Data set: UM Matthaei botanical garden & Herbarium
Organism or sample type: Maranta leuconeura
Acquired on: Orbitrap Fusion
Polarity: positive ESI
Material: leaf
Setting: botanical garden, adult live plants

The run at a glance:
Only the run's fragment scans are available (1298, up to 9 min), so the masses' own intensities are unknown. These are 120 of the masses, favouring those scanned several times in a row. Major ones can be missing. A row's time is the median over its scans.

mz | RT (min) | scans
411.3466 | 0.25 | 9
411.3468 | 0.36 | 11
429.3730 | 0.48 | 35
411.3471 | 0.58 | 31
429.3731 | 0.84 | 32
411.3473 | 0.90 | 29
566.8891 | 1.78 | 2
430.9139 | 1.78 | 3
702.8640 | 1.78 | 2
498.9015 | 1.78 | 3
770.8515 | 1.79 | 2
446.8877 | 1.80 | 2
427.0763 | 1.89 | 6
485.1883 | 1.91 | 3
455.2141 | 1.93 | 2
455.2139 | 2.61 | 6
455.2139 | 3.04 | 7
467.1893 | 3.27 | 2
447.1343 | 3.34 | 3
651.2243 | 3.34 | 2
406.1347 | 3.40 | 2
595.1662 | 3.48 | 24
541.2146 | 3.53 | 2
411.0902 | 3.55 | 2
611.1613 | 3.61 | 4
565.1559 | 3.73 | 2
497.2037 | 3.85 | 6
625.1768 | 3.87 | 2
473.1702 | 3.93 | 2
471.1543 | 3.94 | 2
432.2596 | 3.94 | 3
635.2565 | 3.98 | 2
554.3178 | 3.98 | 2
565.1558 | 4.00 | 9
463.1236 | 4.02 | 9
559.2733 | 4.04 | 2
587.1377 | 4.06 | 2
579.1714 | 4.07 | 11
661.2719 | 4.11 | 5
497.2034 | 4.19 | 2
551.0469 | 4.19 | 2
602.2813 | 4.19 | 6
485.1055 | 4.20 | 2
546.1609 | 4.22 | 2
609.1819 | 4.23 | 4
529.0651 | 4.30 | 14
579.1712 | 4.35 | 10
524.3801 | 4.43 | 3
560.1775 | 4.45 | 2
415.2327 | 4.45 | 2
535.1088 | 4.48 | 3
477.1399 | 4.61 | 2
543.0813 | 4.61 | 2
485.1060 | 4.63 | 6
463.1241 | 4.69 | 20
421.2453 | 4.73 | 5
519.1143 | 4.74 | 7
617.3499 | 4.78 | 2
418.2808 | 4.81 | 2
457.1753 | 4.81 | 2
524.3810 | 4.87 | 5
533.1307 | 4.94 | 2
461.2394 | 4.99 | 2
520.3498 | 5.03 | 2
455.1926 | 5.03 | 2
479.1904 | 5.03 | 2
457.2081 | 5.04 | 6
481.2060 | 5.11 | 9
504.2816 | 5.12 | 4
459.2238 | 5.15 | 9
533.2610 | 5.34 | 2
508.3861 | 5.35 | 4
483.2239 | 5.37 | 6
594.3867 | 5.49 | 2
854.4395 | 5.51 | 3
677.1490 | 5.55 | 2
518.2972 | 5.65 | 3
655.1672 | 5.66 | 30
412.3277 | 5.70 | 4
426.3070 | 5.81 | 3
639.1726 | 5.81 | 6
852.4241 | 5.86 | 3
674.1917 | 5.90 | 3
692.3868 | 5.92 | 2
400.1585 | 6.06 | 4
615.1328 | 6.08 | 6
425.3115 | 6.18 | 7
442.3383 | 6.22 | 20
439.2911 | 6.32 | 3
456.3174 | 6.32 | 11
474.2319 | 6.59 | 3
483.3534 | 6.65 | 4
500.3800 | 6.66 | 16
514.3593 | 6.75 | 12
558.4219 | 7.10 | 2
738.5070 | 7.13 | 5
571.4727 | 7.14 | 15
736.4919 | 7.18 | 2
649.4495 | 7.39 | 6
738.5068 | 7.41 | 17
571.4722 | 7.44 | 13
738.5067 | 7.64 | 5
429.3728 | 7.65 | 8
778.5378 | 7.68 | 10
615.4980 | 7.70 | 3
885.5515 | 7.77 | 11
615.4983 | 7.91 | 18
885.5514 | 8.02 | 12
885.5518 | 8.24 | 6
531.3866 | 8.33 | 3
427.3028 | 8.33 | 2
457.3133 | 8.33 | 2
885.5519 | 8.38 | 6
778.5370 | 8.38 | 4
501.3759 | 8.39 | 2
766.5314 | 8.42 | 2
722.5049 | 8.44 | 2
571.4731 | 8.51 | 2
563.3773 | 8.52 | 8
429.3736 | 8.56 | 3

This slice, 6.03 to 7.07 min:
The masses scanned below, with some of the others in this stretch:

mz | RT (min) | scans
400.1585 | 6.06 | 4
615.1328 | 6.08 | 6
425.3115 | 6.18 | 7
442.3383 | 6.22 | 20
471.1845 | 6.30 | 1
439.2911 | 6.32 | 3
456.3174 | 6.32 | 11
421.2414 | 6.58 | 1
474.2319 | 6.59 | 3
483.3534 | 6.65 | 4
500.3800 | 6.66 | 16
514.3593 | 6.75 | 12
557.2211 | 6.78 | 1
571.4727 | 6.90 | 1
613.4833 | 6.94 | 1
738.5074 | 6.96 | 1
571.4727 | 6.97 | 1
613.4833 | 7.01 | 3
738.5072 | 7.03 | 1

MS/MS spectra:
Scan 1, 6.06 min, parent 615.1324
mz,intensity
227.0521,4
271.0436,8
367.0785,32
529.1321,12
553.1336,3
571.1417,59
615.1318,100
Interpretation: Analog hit: Quercetin 3-O-malonylglucoside | O=C(O)CC(=O)OCC1OC(Oc2c(-c3ccc(O)c(O)c3)oc3cc(O)cc(O)c3c2=O)C(O)C(O)C1O | [M+Na]+ | delta +42.0470 | +C3H6. Formula C27H28O15, [M+Na]+. The link is tentative.
Fragment ions:
- 227.0521 C8H12NaO6+
- 271.0436 C9H12NaO8+
- 367.0785 C18H16NaO7+
- 529.1321 C24H26NaO12+ (loss of C3H2O3)
- 571.1417 C26H28NaO13+ (loss of CO2)
- 615.1318 C27H28NaO15+ precursor

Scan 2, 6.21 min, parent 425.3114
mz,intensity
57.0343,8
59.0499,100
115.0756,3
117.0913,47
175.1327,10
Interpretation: PPG (7), C21H44O8, [M+H]+, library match (level 2). SMILES CC(O)COC(C)COC(C)COC(C)COC(C)COC(C)COC(C)CO.
Fragment ions:
- 57.0343 C3H5O+
- 59.0499 C3H7O+
- 115.0756 C6H11O2+
- 117.0913 C6H13O2+
- 175.1327 C9H19O3+

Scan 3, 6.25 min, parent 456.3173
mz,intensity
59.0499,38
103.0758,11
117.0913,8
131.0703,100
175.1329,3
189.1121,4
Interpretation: Likely formula C21H42O9 ([M+NH4]+, ion C21H46NO9+).
Candidates for C21H42O9 [M+NH4]+, with the chance of each:
- CC(O)COC(C)COC(C)COC(C)COC(C)COC(C)COC(C)C(=O)O (in silico) (0.15)
- CC(O)COC(C)COC(C)COC(C)COC(C)COC(C)COCCC(=O)O (0.05)
- none of these (0.80)
Fragment ions:
- 59.0499 C3H7O+
- 103.0758 C5H11O2+
- 117.0913 C6H13O2+
- 131.0703 C6H11O3+
- 189.1121 C9H17O4+

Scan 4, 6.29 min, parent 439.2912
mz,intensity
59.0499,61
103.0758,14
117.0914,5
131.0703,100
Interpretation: Appears at about the same time as scan 3, and together they fit one molecule, C21H42O9, as [M+NH4]+ there and [M+H]+ here. That would make the ion C21H43O9+.
Candidates for C21H42O9 [M+H]+, with the chance of each:
- CC(O)COC(C)COC(C)COC(C)COC(C)COC(C)COC(C)C(=O)O (in silico) (0.17)
- CC(O)COC(C)COC(C)COC(C)COC(C)COC(C)COCCC(=O)O (0.08)
- none of these (0.75)
Fragment ions:
- 59.0499 C3H7O+
- 103.0758 C5H11O2+
- 117.0914 C6H13O2+
- 131.0703 C6H11O3+

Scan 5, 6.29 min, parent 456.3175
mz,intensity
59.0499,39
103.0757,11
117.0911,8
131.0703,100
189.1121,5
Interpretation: Likely formula C21H42O9 ([M+NH4]+, ion C21H46NO9+).
Candidates for C21H42O9 [M+NH4]+, with the chance of each:
- CC(O)COC(C)COC(C)COC(C)COC(C)COC(C)COC(C)C(=O)O (in silico) (0.15)
- CC(O)COC(C)COC(C)COC(C)COC(C)COC(C)COCCC(=O)O (0.05)
- none of these (0.80)
Fragment ions:
- 59.0499 C3H7O+
- 103.0757 C5H11O2+
- 117.0911 C6H13O2+
- 131.0703 C6H11O3+
- 189.1121 C9H17O4+

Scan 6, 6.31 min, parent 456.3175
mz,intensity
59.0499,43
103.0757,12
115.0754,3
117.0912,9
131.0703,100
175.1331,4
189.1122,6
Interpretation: Likely formula C21H42O9 ([M+NH4]+, ion C21H46NO9+).
Candidates for C21H42O9 [M+NH4]+, with the chance of each:
- CC(O)COC(C)COC(C)COC(C)COC(C)COC(C)COC(C)C(=O)O (in silico) (0.15)
- CC(O)COC(C)COC(C)COC(C)COC(C)COC(C)COCCC(=O)O (0.05)
- none of these (0.80)
Fragment ions:
- 59.0499 C3H7O+
- 103.0757 C5H11O2+
- 117.0912 C6H13O2+
- 131.0703 C6H11O3+
- 189.1122 C9H17O4+

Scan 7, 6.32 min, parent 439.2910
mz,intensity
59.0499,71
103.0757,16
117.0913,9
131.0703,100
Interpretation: Elutes with scan 3, and together they fit one molecule, C21H42O9, as [M+NH4]+ there and [M+H]+ here. So this ion is probably C21H43O9+.
Candidates for C21H42O9 [M+H]+, with the chance of each:
- CC(O)COC(C)COC(C)COC(C)COC(C)COC(C)COC(C)C(=O)O (in silico) (0.17)
- CC(O)COC(C)COC(C)COC(C)COC(C)COC(C)COCCC(=O)O (0.08)
- none of these (0.75)
Fragment ions:
- 59.0499 C3H7O+
- 103.0757 C5H11O2+
- 117.0913 C6H13O2+
- 131.0703 C6H11O3+

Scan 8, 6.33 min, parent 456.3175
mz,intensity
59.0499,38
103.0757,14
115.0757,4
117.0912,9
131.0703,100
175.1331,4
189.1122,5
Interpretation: Likely formula C21H42O9 ([M+NH4]+, ion C21H46NO9+). Likely class: Organooxygen compounds.
Candidates for C21H42O9 [M+NH4]+, with the chance of each:
- CC(O)COC(C)COC(C)COC(C)COC(C)COC(C)COC(C)C(=O)O (in silico) (0.15)
- CC(O)COC(C)COC(C)COC(C)COC(C)COC(C)COCCC(=O)O (0.05)
- none of these (0.80)
Fragment ions:
- 59.0499 C3H7O+
- 103.0757 C5H11O2+
- 117.0912 C6H13O2+
- 131.0703 C6H11O3+
- 189.1122 C9H17O4+

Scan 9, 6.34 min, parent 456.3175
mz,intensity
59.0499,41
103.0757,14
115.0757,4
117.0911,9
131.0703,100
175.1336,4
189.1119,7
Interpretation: Likely formula C21H42O9 ([M+NH4]+, ion C21H46NO9+).
Candidates for C21H42O9 [M+NH4]+, with the chance of each:
- CC(O)COC(C)COC(C)COC(C)COC(C)COC(C)COC(C)C(=O)O (in silico) (0.15)
- CC(O)COC(C)COC(C)COC(C)COC(C)COC(C)COCCC(=O)O (0.05)
- none of these (0.80)
Fragment ions:
- 59.0499 C3H7O+
- 103.0757 C5H11O2+
- 117.0911 C6H13O2+
- 131.0703 C6H11O3+
- 189.1119 C9H17O4+

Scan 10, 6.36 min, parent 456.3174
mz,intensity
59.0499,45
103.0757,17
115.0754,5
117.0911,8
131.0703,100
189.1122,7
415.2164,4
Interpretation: Likely formula C21H42O9 ([M+NH4]+, ion C21H46NO9+).
Candidates for C21H42O9 [M+NH4]+, with the chance of each:
- CC(O)COC(C)COC(C)COC(C)COC(C)COC(C)COC(C)C(=O)O (in silico) (0.15)
- CC(O)COC(C)COC(C)COC(C)COC(C)COC(C)COCCC(=O)O (0.05)
- none of these (0.80)
Fragment ions:
- 59.0499 C3H7O+
- 103.0757 C5H11O2+
- 115.0754 C6H11O2+
- 117.0911 C6H13O2+
- 131.0703 C6H11O3+
- 189.1122 C9H17O4+

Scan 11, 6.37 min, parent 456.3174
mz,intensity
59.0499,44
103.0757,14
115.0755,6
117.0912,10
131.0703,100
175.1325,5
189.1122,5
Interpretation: Likely formula C21H42O9 ([M+NH4]+, ion C21H46NO9+). Likely class: Organooxygen compounds.
Candidates for C21H42O9 [M+NH4]+, with the chance of each:
- CC(O)COC(C)COC(C)COC(C)COC(C)COC(C)COC(C)C(=O)O (in silico) (0.15)
- CC(O)COC(C)COC(C)COC(C)COC(C)COC(C)COCCC(=O)O (0.05)
- none of these (0.80)
Fragment ions:
- 59.0499 C3H7O+
- 103.0757 C5H11O2+
- 115.0755 C6H11O2+
- 117.0912 C6H13O2+
- 131.0703 C6H11O3+
- 175.1325 C9H19O3+
- 189.1122 C9H17O4+

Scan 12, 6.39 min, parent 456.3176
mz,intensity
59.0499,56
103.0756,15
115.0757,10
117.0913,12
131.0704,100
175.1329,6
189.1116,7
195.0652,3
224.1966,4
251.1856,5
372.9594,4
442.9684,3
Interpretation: Likely formula C21H42O9 ([M+NH4]+, ion C21H46NO9+). Likely class: Organooxygen compounds.
Candidates for C21H42O9 [M+NH4]+, with the chance of each:
- CC(O)COC(C)COC(C)COC(C)COC(C)COC(C)COC(C)C(=O)O (in silico) (0.15)
- CC(O)COC(C)COC(C)COC(C)COC(C)COC(C)COCCC(=O)O (0.05)
- none of these (0.80)
Fragment ions:
- 59.0499 C3H7O+
- 103.0756 C5H11O2+
- 115.0757 C6H11O2+
- 117.0913 C6H13O2+
- 131.0704 C6H11O3+
- 175.1329 C9H19O3+
- 189.1116 C9H17O4+
- 251.1856 C12H27O5+

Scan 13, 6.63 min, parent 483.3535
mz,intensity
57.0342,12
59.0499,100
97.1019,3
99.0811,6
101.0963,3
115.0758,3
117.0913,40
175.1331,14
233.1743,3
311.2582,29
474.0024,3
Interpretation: C24H50O9, seen as [M+H]+. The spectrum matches PPG (8), CC(O)COC(C)COC(C)COC(C)COC(C)COC(C)COC(C)COC(C)CO (MSI level 2).
Fragment ions:
- 57.0342 C3H5O+
- 59.0499 C3H7O+
- 99.0811 C6H11O+
- 101.0963 C6H13O+
- 115.0758 C6H11O2+
- 117.0913 C6H13O2+
- 175.1331 C9H19O3+
- 233.1743 C12H25O4+

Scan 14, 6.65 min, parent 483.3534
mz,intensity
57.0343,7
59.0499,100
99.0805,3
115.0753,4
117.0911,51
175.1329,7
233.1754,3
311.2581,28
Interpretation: Putatively PPG (8) (C24H50O9, [M+H]+): CC(O)COC(C)COC(C)COC(C)COC(C)COC(C)COC(C)COC(C)CO.
Fragment ions:
- 57.0343 C3H5O+
- 59.0499 C3H7O+
- 99.0805 C6H11O+
- 115.0753 C6H11O2+
- 117.0911 C6H13O2+
- 175.1329 C9H19O3+
- 233.1754 C12H25O4+

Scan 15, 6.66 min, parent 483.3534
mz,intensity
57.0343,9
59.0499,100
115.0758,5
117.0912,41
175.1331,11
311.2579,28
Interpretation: Neutral formula C24H50O9 ([M+H]+); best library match PPG (8), SMILES CC(O)COC(C)COC(C)COC(C)COC(C)COC(C)COC(C)COC(C)CO.
Fragment ions:
- 57.0343 C3H5O+
- 59.0499 C3H7O+
- 115.0758 C6H11O2+
- 117.0912 C6H13O2+
- 175.1331 C9H19O3+

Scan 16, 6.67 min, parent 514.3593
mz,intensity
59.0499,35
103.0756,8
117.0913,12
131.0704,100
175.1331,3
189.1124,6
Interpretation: Likely formula C24H48O10 ([M+NH4]+, ion C24H52NO10+).
Candidates for C24H48O10 [M+NH4]+, with the chance of each:
- CC(O)COC(C)COC(C)COC(C)COC(C)COC(C)COC(C)COC(C)C(=O)O (in silico) (0.16)
- CC(O)COC(C)COC(C)COC(C)C(=O)OC(C)COC(C)COC(C)COC(C)CO (0.08)
- CC(O)COC(C)COC(C)COC(C)COC(C)COC(C)COC(C)COCCC(=O)O (0.04)
- none of these (0.72)
Fragment ions:
- 59.0499 C3H7O+
- 103.0756 C5H11O2+
- 117.0913 C6H13O2+
- 131.0704 C6H11O3+
- 189.1124 C9H17O4+

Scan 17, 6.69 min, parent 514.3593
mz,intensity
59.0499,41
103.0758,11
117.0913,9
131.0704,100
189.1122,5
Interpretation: Likely formula C24H48O10 ([M+NH4]+, ion C24H52NO10+).
Candidates for C24H48O10 [M+NH4]+, with the chance of each:
- CC(O)COC(C)COC(C)COC(C)COC(C)COC(C)COC(C)COC(C)C(=O)O (in silico) (0.16)
- CC(O)COC(C)COC(C)COC(C)C(=O)OC(C)COC(C)COC(C)COC(C)CO (0.08)
- CC(O)COC(C)COC(C)COC(C)COC(C)COC(C)COC(C)COCCC(=O)O (0.04)
- none of these (0.72)
Fragment ions:
- 59.0499 C3H7O+
- 103.0758 C5H11O2+
- 117.0913 C6H13O2+
- 131.0704 C6H11O3+
- 189.1122 C9H17O4+

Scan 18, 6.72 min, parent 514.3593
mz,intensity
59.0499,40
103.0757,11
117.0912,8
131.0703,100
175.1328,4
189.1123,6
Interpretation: Likely formula C24H48O10 ([M+NH4]+, ion C24H52NO10+).
Candidates for C24H48O10 [M+NH4]+, with the chance of each:
- CC(O)COC(C)COC(C)COC(C)COC(C)COC(C)COC(C)COC(C)C(=O)O (in silico) (0.16)
- CC(O)COC(C)COC(C)COC(C)C(=O)OC(C)COC(C)COC(C)COC(C)CO (0.08)
- CC(O)COC(C)COC(C)COC(C)COC(C)COC(C)COC(C)COCCC(=O)O (0.04)
- none of these (0.72)
Fragment ions:
- 59.0499 C3H7O+
- 103.0757 C5H11O2+
- 117.0912 C6H13O2+
- 131.0703 C6H11O3+
- 175.1328 C9H19O3+
- 189.1123 C9H17O4+

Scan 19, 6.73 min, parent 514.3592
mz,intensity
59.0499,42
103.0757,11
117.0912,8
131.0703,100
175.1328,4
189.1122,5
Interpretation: Likely formula C24H48O10 ([M+NH4]+, ion C24H52NO10+).
Candidates for C24H48O10 [M+NH4]+, with the chance of each:
- CC(O)COC(C)COC(C)COC(C)COC(C)COC(C)COC(C)COC(C)C(=O)O (in silico) (0.16)
- CC(O)COC(C)COC(C)COC(C)C(=O)OC(C)COC(C)COC(C)COC(C)CO (0.08)
- CC(O)COC(C)COC(C)COC(C)COC(C)COC(C)COC(C)COCCC(=O)O (0.04)
- none of these (0.72)
Fragment ions:
- 59.0499 C3H7O+
- 103.0757 C5H11O2+
- 117.0912 C6H13O2+
- 131.0703 C6H11O3+
- 189.1122 C9H17O4+

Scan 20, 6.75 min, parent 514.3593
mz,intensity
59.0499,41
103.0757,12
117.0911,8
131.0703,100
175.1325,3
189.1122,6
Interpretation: Likely formula C24H48O10 ([M+NH4]+, ion C24H52NO10+).
Candidates for C24H48O10 [M+NH4]+, with the chance of each:
- CC(O)COC(C)COC(C)COC(C)COC(C)COC(C)COC(C)COC(C)C(=O)O (in silico) (0.16)
- CC(O)COC(C)COC(C)COC(C)C(=O)OC(C)COC(C)COC(C)COC(C)CO (0.08)
- CC(O)COC(C)COC(C)COC(C)COC(C)COC(C)COC(C)COCCC(=O)O (0.04)
- none of these (0.72)
Fragment ions:
- 59.0499 C3H7O+
- 103.0757 C5H11O2+
- 117.0911 C6H13O2+
- 131.0703 C6H11O3+
- 189.1122 C9H17O4+

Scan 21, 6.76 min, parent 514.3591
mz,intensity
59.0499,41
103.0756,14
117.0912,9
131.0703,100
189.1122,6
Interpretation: Likely formula C24H48O10 ([M+NH4]+, ion C24H52NO10+).
Candidates for C24H48O10 [M+NH4]+, with the chance of each:
- CC(O)COC(C)COC(C)COC(C)COC(C)COC(C)COC(C)COC(C)C(=O)O (in silico) (0.16)
- CC(O)COC(C)COC(C)COC(C)C(=O)OC(C)COC(C)COC(C)COC(C)CO (0.08)
- CC(O)COC(C)COC(C)COC(C)COC(C)COC(C)COC(C)COCCC(=O)O (0.04)
- none of these (0.72)
Fragment ions:
- 59.0499 C3H7O+
- 103.0756 C5H11O2+
- 117.0912 C6H13O2+
- 131.0703 C6H11O3+
- 189.1122 C9H17O4+

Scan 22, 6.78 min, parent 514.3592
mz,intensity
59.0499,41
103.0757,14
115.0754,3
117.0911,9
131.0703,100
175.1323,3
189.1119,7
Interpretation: Likely formula C24H48O10 ([M+NH4]+, ion C24H52NO10+).
Candidates for C24H48O10 [M+NH4]+, with the chance of each:
- CC(O)COC(C)COC(C)COC(C)COC(C)COC(C)COC(C)COC(C)C(=O)O (in silico) (0.16)
- CC(O)COC(C)COC(C)COC(C)C(=O)OC(C)COC(C)COC(C)COC(C)CO (0.08)
- CC(O)COC(C)COC(C)COC(C)COC(C)COC(C)COC(C)COCCC(=O)O (0.04)
- none of these (0.72)
Fragment ions:
- 59.0499 C3H7O+
- 103.0757 C5H11O2+
- 117.0911 C6H13O2+
- 131.0703 C6H11O3+
- 189.1119 C9H17O4+

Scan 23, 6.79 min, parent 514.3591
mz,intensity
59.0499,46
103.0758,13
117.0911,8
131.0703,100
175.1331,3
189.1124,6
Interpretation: Likely formula C24H48O10 ([M+NH4]+, ion C24H52NO10+).
Candidates for C24H48O10 [M+NH4]+, with the chance of each:
- CC(O)COC(C)COC(C)COC(C)COC(C)COC(C)COC(C)COC(C)C(=O)O (in silico) (0.16)
- CC(O)COC(C)COC(C)COC(C)C(=O)OC(C)COC(C)COC(C)COC(C)CO (0.08)
- CC(O)COC(C)COC(C)COC(C)COC(C)COC(C)COC(C)COCCC(=O)O (0.04)
- none of these (0.72)
Fragment ions:
- 59.0499 C3H7O+
- 103.0758 C5H11O2+
- 117.0911 C6H13O2+
- 131.0703 C6H11O3+
- 189.1124 C9H17O4+

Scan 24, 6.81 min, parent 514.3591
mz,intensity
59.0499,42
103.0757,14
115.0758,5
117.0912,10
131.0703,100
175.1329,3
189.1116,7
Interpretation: Likely formula C24H48O10 ([M+NH4]+, ion C24H52NO10+).
Candidates for C24H48O10 [M+NH4]+, with the chance of each:
- CC(O)COC(C)COC(C)COC(C)COC(C)COC(C)COC(C)COC(C)C(=O)O (in silico) (0.16)
- CC(O)COC(C)COC(C)COC(C)C(=O)OC(C)COC(C)COC(C)COC(C)CO (0.08)
- CC(O)COC(C)COC(C)COC(C)COC(C)COC(C)COC(C)COCCC(=O)O (0.04)
- none of these (0.72)
Fragment ions:
- 59.0499 C3H7O+
- 103.0757 C5H11O2+
- 115.0758 C6H11O2+
- 117.0912 C6H13O2+
- 131.0703 C6H11O3+
- 189.1116 C9H17O4+

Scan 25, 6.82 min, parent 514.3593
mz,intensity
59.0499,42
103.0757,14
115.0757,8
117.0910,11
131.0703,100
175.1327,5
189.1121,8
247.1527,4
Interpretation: Likely formula C24H48O10 ([M+NH4]+, ion C24H52NO10+).
Candidates for C24H48O10 [M+NH4]+, with the chance of each:
- CC(O)COC(C)COC(C)COC(C)COC(C)COC(C)COC(C)COC(C)C(=O)O (in silico) (0.16)
- CC(O)COC(C)COC(C)COC(C)C(=O)OC(C)COC(C)COC(C)COC(C)CO (0.08)
- CC(O)COC(C)COC(C)COC(C)COC(C)COC(C)COC(C)COCCC(=O)O (0.04)
- none of these (0.72)
Fragment ions:
- 59.0499 C3H7O+
- 103.0757 C5H11O2+
- 115.0757 C6H11O2+
- 117.0910 C6H13O2+
- 131.0703 C6H11O3+
- 175.1327 C9H19O3+
- 189.1121 C9H17O4+

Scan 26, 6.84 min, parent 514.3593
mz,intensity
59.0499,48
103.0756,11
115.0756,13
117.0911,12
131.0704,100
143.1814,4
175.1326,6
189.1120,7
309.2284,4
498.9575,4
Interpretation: Likely formula C24H48O10 ([M+NH4]+, ion C24H52NO10+).
Candidates for C24H48O10 [M+NH4]+, with the chance of each:
- CC(O)COC(C)COC(C)COC(C)COC(C)COC(C)COC(C)COC(C)C(=O)O (in silico) (0.16)
- CC(O)COC(C)COC(C)COC(C)C(=O)OC(C)COC(C)COC(C)COC(C)CO (0.08)
- CC(O)COC(C)COC(C)COC(C)COC(C)COC(C)COC(C)COCCC(=O)O (0.04)
- none of these (0.72)
Fragment ions:
- 59.0499 C3H7O+
- 103.0756 C5H11O2+
- 115.0756 C6H11O2+
- 117.0911 C6H13O2+
- 131.0704 C6H11O3+
- 175.1326 C9H19O3+
- 189.1120 C9H17O4+
- 309.2284 C15H33O6+

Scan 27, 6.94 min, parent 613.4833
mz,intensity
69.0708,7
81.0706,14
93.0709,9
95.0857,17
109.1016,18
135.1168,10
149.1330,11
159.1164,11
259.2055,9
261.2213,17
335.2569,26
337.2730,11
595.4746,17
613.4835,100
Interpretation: Composition C39H65O5+; not identified further. Likely class: Glycerolipids.
Fragment ions:
- 69.0708 C5H9+
- 81.0706 C6H9+
- 93.0709 C7H9+
- 95.0857 C7H11+
- 109.1016 C8H13+
- 135.1168 C10H15+
- 149.1330 C11H17+
- 159.1164 C12H15+
- 259.2055 C18H27O+
- 261.2213 C18H29O+
- 335.2569 C21H35O3+
- 337.2730 C21H37O3+
- 595.4746 C39H63O4+ (loss of H2O)
- 613.4835 C39H65O5+ precursor

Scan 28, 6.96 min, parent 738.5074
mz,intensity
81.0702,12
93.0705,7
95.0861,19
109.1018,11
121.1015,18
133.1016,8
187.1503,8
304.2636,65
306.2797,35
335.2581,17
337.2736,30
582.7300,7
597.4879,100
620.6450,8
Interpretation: [M+H]+ of PE 36:5, C41H72NO8P (rule-based lipid annotation).
Fragment ions:
- 81.0702 C6H9+
- 93.0705 C7H9+
- 95.0861 C7H11+
- 109.1018 C8H13+
- 121.1015 C9H13+
- 133.1016 C10H13+
- 304.2636 C20H34NO+
- 306.2797 C20H36NO+
- 335.2581 C21H35O3+
- 337.2736 C21H37O3+
- 597.4879 C39H65O4+

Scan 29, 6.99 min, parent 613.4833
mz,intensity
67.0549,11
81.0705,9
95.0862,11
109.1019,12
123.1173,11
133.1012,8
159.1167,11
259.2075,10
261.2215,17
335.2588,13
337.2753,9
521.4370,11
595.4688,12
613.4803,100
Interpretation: Likely formula C39H64O5 ([M+H]+, ion C39H65O5+). Likely class: Glycerolipids.
Fragment ions:
- 67.0549 C5H7+
- 81.0705 C6H9+
- 95.0862 C7H11+
- 109.1019 C8H13+
- 123.1173 C9H15+
- 133.1012 C10H13+
- 159.1167 C12H15+
- 261.2215 C18H29O+
- 335.2588 C21H35O3+
- 337.2753 C21H37O3+
- 521.4370 C36H57O2+ (loss of C3H8O3)
- 613.4803 C39H65O5+ precursor

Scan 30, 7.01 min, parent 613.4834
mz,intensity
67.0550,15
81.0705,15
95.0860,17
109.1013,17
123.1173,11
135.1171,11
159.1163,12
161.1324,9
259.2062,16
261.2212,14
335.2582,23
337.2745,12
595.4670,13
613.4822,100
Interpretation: Likely formula C39H64O5 ([M+H]+, ion C39H65O5+).
Fragment ions:
- 67.0550 C5H7+
- 81.0705 C6H9+
- 95.0860 C7H11+
- 109.1013 C8H13+
- 123.1173 C9H15+
- 135.1171 C10H15+
- 159.1163 C12H15+
- 161.1324 C12H17+
- 259.2062 C18H27O+
- 261.2212 C18H29O+
- 335.2582 C21H35O3+
- 337.2745 C21H37O3+
- 613.4822 C39H65O5+ precursor

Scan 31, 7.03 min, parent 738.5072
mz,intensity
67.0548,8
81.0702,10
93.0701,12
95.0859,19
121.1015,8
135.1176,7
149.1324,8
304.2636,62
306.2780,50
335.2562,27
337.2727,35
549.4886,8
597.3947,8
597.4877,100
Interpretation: Fragments are those of a phosphatidylethanolamine. Mass fits PE 36:5, C41H72NO8P, as [M+H]+.
Fragment ions:
- 67.0548 C5H7+
- 81.0702 C6H9+
- 93.0701 C7H9+
- 95.0859 C7H11+
- 121.1015 C9H13+
- 135.1176 C10H15+
- 149.1324 C11H17+
- 304.2636 C20H34NO+
- 306.2780 C20H36NO+
- 337.2727 C21H37O3+
- 549.4886 C35H65O4+
- 597.3947 C33H58O7P+
- 597.4877 C39H65O4+

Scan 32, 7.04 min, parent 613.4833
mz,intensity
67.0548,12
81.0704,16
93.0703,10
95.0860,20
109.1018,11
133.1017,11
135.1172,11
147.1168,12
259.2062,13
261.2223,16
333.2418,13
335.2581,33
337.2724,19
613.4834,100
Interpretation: Likely formula C39H64O5 ([M+H]+, ion C39H65O5+).
Fragment ions:
- 67.0548 C5H7+
- 81.0704 C6H9+
- 93.0703 C7H9+
- 95.0860 C7H11+
- 109.1018 C8H13+
- 133.1017 C10H13+
- 135.1172 C10H15+
- 147.1168 C11H15+
- 259.2062 C18H27O+
- 261.2223 C18H29O+
- 333.2418 C21H33O3+
- 335.2581 C21H35O3+
- 337.2724 C21H37O3+
- 613.4834 C39H65O5+ precursor

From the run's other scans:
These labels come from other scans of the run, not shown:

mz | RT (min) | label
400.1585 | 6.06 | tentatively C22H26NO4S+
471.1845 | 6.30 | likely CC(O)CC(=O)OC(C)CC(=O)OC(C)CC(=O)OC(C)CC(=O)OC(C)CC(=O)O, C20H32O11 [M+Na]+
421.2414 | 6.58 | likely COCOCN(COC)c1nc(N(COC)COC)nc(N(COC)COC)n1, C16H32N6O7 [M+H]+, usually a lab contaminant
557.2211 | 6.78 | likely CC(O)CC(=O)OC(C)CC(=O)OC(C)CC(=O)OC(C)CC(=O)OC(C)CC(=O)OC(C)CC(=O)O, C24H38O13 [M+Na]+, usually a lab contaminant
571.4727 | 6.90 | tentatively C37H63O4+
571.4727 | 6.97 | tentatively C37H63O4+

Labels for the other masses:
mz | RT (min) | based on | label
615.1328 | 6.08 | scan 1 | probably C27H28O15 [M+Na]+
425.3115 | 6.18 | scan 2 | putatively PPG (7), C21H44O8 [M+H]+, usually a lab contaminant
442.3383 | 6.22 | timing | probably [M+NH4]+ of the molecule that gives 425.3115 (putatively PPG (7)), usually a lab contaminant
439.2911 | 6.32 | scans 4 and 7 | probably C21H42O9 [M+H]+
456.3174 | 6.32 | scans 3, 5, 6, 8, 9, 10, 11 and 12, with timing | probably [M+NH4]+ of the molecule that gives 439.2911 (C21H42O9)
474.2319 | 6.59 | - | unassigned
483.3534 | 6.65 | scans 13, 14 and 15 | putatively PPG (8), C24H50O9 [M+H]+, usually a lab contaminant
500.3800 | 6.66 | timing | probably [M+NH4]+ of the molecule that gives 483.3534 (putatively PPG (8)), usually a lab contaminant
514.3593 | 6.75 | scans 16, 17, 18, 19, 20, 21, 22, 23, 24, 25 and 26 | probably C24H48O10 [M+NH4]+
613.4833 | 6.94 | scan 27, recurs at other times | C39H65O5+ (perhaps background, or a peak's tail)
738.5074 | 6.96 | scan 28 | PE 36:5, C41H72NO8P [M+H]+
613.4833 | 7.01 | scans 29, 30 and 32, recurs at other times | probably C39H64O5 [M+H]+ (perhaps background, or a peak's tail)
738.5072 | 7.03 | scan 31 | PE 36:5, C41H72NO8P [M+H]+

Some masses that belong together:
- At 6.18 min, 2 masses probably come from one molecule, putatively PPG (7) (C21H44O8), usually a lab contaminant: 425.3115 [M+H]+ and 442.3383 [M+NH4]+.
- At 6.32 min, 2 masses probably come from one molecule, C21H42O9: 439.2911 [M+H]+ and 456.3174 [M+NH4]+.
- At 6.65 min, 2 masses probably come from one molecule, putatively PPG (8) (C24H50O9), usually a lab contaminant: 483.3534 [M+H]+ and 500.3800 [M+NH4]+.